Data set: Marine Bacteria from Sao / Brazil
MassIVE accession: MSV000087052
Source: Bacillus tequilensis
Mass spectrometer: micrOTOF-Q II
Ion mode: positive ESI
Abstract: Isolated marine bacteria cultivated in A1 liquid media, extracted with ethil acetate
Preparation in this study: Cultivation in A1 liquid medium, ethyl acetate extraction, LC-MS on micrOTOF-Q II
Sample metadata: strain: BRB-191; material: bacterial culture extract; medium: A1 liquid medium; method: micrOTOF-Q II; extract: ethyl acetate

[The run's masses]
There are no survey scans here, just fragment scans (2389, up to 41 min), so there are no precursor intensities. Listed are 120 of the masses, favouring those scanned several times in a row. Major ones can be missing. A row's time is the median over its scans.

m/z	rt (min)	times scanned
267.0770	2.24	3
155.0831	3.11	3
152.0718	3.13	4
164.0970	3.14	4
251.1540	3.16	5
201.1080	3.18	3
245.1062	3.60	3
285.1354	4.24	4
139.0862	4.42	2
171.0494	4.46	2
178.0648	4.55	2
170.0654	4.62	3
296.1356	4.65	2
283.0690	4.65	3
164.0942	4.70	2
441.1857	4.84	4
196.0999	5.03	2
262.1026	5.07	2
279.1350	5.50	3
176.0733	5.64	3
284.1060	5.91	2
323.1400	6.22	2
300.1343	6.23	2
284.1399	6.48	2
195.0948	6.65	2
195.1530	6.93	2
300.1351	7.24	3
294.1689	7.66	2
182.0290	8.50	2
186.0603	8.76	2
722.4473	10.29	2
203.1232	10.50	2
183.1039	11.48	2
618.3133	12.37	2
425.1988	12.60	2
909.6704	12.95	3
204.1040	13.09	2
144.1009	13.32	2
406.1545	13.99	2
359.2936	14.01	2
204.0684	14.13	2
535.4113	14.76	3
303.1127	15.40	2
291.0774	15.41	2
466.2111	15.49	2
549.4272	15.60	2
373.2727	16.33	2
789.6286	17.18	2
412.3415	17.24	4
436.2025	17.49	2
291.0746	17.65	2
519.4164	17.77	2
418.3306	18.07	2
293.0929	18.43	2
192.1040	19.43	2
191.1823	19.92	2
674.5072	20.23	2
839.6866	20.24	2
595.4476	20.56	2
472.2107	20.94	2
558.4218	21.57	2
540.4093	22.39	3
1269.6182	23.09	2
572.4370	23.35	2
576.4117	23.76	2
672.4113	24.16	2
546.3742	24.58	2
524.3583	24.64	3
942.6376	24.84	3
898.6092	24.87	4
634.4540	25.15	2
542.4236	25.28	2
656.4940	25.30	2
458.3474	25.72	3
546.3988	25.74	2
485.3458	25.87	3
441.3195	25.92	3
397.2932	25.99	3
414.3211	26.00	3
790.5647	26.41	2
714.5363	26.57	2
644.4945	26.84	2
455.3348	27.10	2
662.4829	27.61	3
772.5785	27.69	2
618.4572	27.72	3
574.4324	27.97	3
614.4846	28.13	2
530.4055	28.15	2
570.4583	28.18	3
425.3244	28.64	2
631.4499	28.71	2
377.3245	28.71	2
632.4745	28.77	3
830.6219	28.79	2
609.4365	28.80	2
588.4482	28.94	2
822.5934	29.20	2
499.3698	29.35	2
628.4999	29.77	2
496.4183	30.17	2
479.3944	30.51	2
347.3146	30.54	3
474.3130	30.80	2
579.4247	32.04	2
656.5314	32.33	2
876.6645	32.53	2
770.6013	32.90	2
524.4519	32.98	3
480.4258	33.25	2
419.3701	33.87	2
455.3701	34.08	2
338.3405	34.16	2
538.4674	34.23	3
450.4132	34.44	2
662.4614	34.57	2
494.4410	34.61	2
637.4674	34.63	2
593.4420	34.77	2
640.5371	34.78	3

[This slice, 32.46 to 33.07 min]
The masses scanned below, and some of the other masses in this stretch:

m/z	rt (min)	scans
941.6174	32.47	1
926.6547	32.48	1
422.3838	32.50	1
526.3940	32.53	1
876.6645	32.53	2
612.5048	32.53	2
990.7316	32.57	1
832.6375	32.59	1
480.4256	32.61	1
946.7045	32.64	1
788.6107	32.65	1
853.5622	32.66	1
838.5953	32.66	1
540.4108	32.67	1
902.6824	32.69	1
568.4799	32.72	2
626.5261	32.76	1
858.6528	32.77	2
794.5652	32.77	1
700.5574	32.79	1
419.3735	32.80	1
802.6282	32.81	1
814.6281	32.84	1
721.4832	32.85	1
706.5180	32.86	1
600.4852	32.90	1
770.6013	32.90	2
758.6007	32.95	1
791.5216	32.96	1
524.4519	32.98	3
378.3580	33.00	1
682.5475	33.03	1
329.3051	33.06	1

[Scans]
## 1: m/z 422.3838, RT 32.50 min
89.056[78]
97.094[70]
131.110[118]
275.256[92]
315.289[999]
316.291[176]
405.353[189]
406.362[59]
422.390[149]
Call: Likely formula C23H48O5 ([M+NH4]+, ion C23H52NO5+). Much of the strong signal is not assigned to this ion.

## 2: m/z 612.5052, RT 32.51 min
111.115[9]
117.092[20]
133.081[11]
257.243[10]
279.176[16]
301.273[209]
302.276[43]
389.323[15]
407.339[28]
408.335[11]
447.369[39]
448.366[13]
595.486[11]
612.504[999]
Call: Ion formula probably C32H70NO9+. Estimated probability 0.69.
Peak formulas, by exact mass:
612.504 = precursor
407.339 = C22H47O6+
301.273 = C18H37O3+
257.243 = C16H33O2+
117.092 = C6H13O2+
111.115 = C8H15+

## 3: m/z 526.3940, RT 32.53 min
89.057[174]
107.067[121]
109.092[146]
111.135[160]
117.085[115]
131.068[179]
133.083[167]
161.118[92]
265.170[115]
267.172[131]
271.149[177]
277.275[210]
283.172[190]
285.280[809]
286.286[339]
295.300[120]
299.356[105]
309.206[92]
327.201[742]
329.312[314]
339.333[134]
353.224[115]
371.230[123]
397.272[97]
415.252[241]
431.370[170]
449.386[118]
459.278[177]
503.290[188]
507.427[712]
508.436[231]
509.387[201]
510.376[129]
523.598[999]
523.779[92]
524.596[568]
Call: Ion formula probably C26H56NO9+. The call may need more than this one scan. Much of the strong signal is not assigned to this ion.

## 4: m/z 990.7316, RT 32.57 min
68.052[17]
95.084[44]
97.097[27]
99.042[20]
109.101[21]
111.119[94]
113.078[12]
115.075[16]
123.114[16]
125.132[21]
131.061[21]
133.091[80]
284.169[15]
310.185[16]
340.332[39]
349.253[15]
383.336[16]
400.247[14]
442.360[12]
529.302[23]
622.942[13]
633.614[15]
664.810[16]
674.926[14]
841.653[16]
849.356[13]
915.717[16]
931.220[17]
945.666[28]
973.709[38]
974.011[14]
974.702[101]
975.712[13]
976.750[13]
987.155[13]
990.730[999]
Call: Neutral losses: C2H7N to 945.666. Low-mass fragments fit 125.132 C9H17+. No confident formula. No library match.

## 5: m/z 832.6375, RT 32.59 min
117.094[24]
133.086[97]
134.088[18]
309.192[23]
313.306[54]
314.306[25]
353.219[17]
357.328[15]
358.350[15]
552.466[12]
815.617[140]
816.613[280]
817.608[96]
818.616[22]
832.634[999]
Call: Likely formula C42H86O14 ([M+NH4]+, ion C42H90NO14+).

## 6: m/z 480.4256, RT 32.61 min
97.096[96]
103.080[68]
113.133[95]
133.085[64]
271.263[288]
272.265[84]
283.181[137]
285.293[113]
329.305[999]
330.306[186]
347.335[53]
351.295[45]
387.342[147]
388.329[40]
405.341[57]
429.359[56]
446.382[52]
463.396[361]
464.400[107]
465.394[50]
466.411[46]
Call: Neutral losses: NH3 to 463.396. Low-mass fragments fit 113.133 C8H17+. No confident formula. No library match.

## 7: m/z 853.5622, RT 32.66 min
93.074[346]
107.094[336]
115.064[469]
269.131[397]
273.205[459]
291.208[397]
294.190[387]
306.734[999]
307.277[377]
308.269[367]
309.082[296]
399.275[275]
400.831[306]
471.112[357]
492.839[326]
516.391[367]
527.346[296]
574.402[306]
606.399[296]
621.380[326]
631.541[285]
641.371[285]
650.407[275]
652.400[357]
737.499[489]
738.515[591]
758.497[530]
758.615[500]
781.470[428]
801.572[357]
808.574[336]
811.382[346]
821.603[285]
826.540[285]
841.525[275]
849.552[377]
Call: Comes out with scan 5, and together they fit one molecule, C42H86O14, as [M+NH4]+ there and [M+K]+ here. So this ion is probably C42H86KO14+.

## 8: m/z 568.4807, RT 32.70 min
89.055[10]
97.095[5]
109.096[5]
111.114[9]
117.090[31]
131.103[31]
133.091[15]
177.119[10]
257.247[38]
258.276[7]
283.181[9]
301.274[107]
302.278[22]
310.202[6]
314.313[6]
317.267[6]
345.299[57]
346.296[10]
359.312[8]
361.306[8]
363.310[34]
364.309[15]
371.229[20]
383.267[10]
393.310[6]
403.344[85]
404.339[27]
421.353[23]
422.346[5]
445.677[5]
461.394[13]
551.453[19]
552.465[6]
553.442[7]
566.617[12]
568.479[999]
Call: Likely formula C30H62O8 ([M+NH4]+, ion C30H66NO8+).

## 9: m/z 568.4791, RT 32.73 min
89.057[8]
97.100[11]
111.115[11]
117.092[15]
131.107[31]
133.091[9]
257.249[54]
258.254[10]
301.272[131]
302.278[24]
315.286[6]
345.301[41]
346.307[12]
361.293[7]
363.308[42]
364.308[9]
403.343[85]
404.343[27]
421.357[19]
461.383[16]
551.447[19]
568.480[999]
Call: Likely formula C30H62O8 ([M+NH4]+, ion C30H66NO8+).

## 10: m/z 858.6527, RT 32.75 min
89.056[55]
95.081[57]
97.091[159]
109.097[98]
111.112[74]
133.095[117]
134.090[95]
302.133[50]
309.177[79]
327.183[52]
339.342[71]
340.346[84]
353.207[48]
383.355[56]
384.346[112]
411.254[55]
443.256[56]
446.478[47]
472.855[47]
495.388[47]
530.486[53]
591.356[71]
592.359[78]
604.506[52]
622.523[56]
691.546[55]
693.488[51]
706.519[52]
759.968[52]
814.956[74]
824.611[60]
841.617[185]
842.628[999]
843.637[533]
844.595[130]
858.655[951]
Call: Neutral losses: NH3 to 841.617. Low-mass fragments fit 133.095 C5H13N2O2+. No confident formula. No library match.

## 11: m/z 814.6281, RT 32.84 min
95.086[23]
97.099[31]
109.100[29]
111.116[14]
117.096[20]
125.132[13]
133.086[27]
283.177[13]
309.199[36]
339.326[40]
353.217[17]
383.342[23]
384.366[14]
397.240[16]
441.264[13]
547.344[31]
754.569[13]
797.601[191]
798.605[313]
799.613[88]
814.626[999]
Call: Neutral losses: NH3 to 797.601. Low-mass fragments fit 97.099 C7H13+, 95.086 C7H11+. No confident formula. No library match.

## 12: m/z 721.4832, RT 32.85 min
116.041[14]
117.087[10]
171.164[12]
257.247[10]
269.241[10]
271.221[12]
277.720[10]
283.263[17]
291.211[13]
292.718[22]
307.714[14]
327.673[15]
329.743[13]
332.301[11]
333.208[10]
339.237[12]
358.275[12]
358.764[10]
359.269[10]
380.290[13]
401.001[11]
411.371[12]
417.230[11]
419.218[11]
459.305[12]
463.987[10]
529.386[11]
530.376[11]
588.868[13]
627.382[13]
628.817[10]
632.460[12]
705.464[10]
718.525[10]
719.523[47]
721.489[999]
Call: Ion formula probably C36H74KO11+. Another ion of the same compound would help confirm this.

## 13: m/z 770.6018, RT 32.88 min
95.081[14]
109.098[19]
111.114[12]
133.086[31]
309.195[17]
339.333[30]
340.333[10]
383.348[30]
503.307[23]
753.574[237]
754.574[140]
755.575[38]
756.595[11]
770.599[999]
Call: Likely formula C40H80O12 ([M+NH4]+, ion C40H84NO12+). Estimated probability 0.71.
Structure candidates for C40H80O12 [M+NH4]+, most likely first:
0.15 CCCCCCCCC=CCCCCCCCCOCCOCCOCCOCCOCCOCCOCCOCCOCCOCCOCCO (in silico)
0.85 other
Peak formulas, by exact mass:
770.599 = precursor
753.574 = C40H81O12+ (loss of NH3)
503.307 = C22H47O12+
383.348 = C24H47O3+
133.086 = C6H13O3+

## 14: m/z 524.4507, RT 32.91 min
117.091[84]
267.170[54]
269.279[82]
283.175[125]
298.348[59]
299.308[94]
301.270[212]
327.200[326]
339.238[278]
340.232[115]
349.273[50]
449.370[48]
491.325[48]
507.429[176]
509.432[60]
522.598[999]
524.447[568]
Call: Ion formula probably C28H62NO7+. A better scan would help confirm this.

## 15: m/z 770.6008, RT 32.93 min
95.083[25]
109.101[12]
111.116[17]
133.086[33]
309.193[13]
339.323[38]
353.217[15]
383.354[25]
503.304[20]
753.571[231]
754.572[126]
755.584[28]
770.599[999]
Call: Likely formula C40H80O12 ([M+NH4]+, ion C40H84NO12+). Estimated probability 0.73.
Structure candidates for C40H80O12 [M+NH4]+, most likely first:
0.15 CCCCCCCCC=CCCCCCCCCOCCOCCOCCOCCOCCOCCOCCOCCOCCOCCOCCO (in silico)
0.85 other
Peak formulas, by exact mass:
770.599 = precursor
753.571 = C40H81O12+ (loss of NH3)
503.304 = C22H47O12+
353.217 = C16H33O8+
339.323 = C22H43O2+
133.086 = C6H13O3+
111.116 = C8H15+
109.101 = C8H13+

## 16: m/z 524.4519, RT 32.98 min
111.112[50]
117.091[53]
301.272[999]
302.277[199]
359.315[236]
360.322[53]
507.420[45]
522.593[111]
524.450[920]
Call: Ion formula probably C28H62NO7+. Much of the strong signal is not assigned to this ion.

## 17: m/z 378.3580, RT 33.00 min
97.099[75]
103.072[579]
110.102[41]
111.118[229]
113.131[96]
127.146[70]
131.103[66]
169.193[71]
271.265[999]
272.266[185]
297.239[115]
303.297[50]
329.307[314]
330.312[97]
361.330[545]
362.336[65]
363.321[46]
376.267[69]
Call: Likely formula C21H44O4 ([M+NH4]+, ion C21H48NO4+). Much of the strong signal is not assigned to this ion.

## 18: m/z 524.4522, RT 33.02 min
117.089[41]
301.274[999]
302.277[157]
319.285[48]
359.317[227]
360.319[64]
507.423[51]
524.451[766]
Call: Ion formula probably C28H62NO7+. Much of the strong signal is not assigned to this ion.

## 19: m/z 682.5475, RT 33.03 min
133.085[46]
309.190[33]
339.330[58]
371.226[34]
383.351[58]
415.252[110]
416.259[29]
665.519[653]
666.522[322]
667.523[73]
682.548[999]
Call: Likely formula C36H72O10 ([M+NH4]+, ion C36H76NO10+). Estimated probability 0.84.
Structure candidates for C36H72O10 [M+NH4]+, most likely first:
0.45 CCCCCCCCC=CCCCCCCCCOCCOCCOCCOCCOCCOCCOCCOCCOCCO
0.04 CCCCCCCCCCCCCCCCCCCC(=O)OCCOCCOCCOCCOCCOCCOCCOCCO (in silico)
0.51 other
Peak formulas, by exact mass:
682.548 = precursor
665.519 = C36H73O10+ (loss of NH3)
415.252 = C18H39O10+
371.226 = C16H35O9+
309.190 = C14H29O7+

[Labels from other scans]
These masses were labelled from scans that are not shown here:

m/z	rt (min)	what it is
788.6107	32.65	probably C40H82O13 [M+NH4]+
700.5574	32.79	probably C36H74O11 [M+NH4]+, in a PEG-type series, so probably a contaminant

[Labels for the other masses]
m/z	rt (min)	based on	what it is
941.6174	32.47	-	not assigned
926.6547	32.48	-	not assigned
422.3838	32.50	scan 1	probably C23H48O5 [M+NH4]+ (the spectrum may be mixed)
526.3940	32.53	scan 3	tentatively C26H56NO9+ (the spectrum may be mixed)
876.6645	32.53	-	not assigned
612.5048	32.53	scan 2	tentatively C32H70NO9+, in a PEG-type series, so probably a contaminant
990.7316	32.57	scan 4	not assigned
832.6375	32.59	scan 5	probably C42H86O14 [M+NH4]+
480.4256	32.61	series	probably a PEG-type polymer or detergent, in a series with steps of C2H4O
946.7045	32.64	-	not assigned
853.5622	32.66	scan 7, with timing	probably [M+K]+ of the molecule that gives 832.6375 (C42H86O14)
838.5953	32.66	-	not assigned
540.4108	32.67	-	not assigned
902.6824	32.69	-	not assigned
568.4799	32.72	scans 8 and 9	probably C30H62O8 [M+NH4]+, in a PEG-type series, so probably a contaminant
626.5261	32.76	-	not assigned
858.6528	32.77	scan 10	not assigned
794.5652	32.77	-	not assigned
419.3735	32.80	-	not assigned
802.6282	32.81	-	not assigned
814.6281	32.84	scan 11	not assigned
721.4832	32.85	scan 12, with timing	probably [M+K]+ of the molecule that gives 700.5574 (C36H74O11), in a PEG-type series, so probably a contaminant
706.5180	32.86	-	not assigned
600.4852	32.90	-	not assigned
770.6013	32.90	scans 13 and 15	probably C40H80O12 [M+NH4]+
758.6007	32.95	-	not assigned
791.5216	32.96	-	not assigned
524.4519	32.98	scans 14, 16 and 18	tentatively C28H62NO7+, in a PEG-type series, so probably a contaminant
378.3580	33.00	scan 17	probably C21H44O4 [M+NH4]+ (the spectrum may be mixed)
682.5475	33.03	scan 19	probably C36H72O10 [M+NH4]+
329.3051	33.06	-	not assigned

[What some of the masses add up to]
- At 32.59 min, 2 masses probably come from one molecule, C42H86O14: 832.6375 [M+NH4]+ and 853.5622 [M+K]+.
- At 32.79 min, 2 masses probably come from one molecule, C36H74O11, in a PEG-type series, so probably a contaminant: 700.5574 [M+NH4]+ and 721.4832 [M+K]+.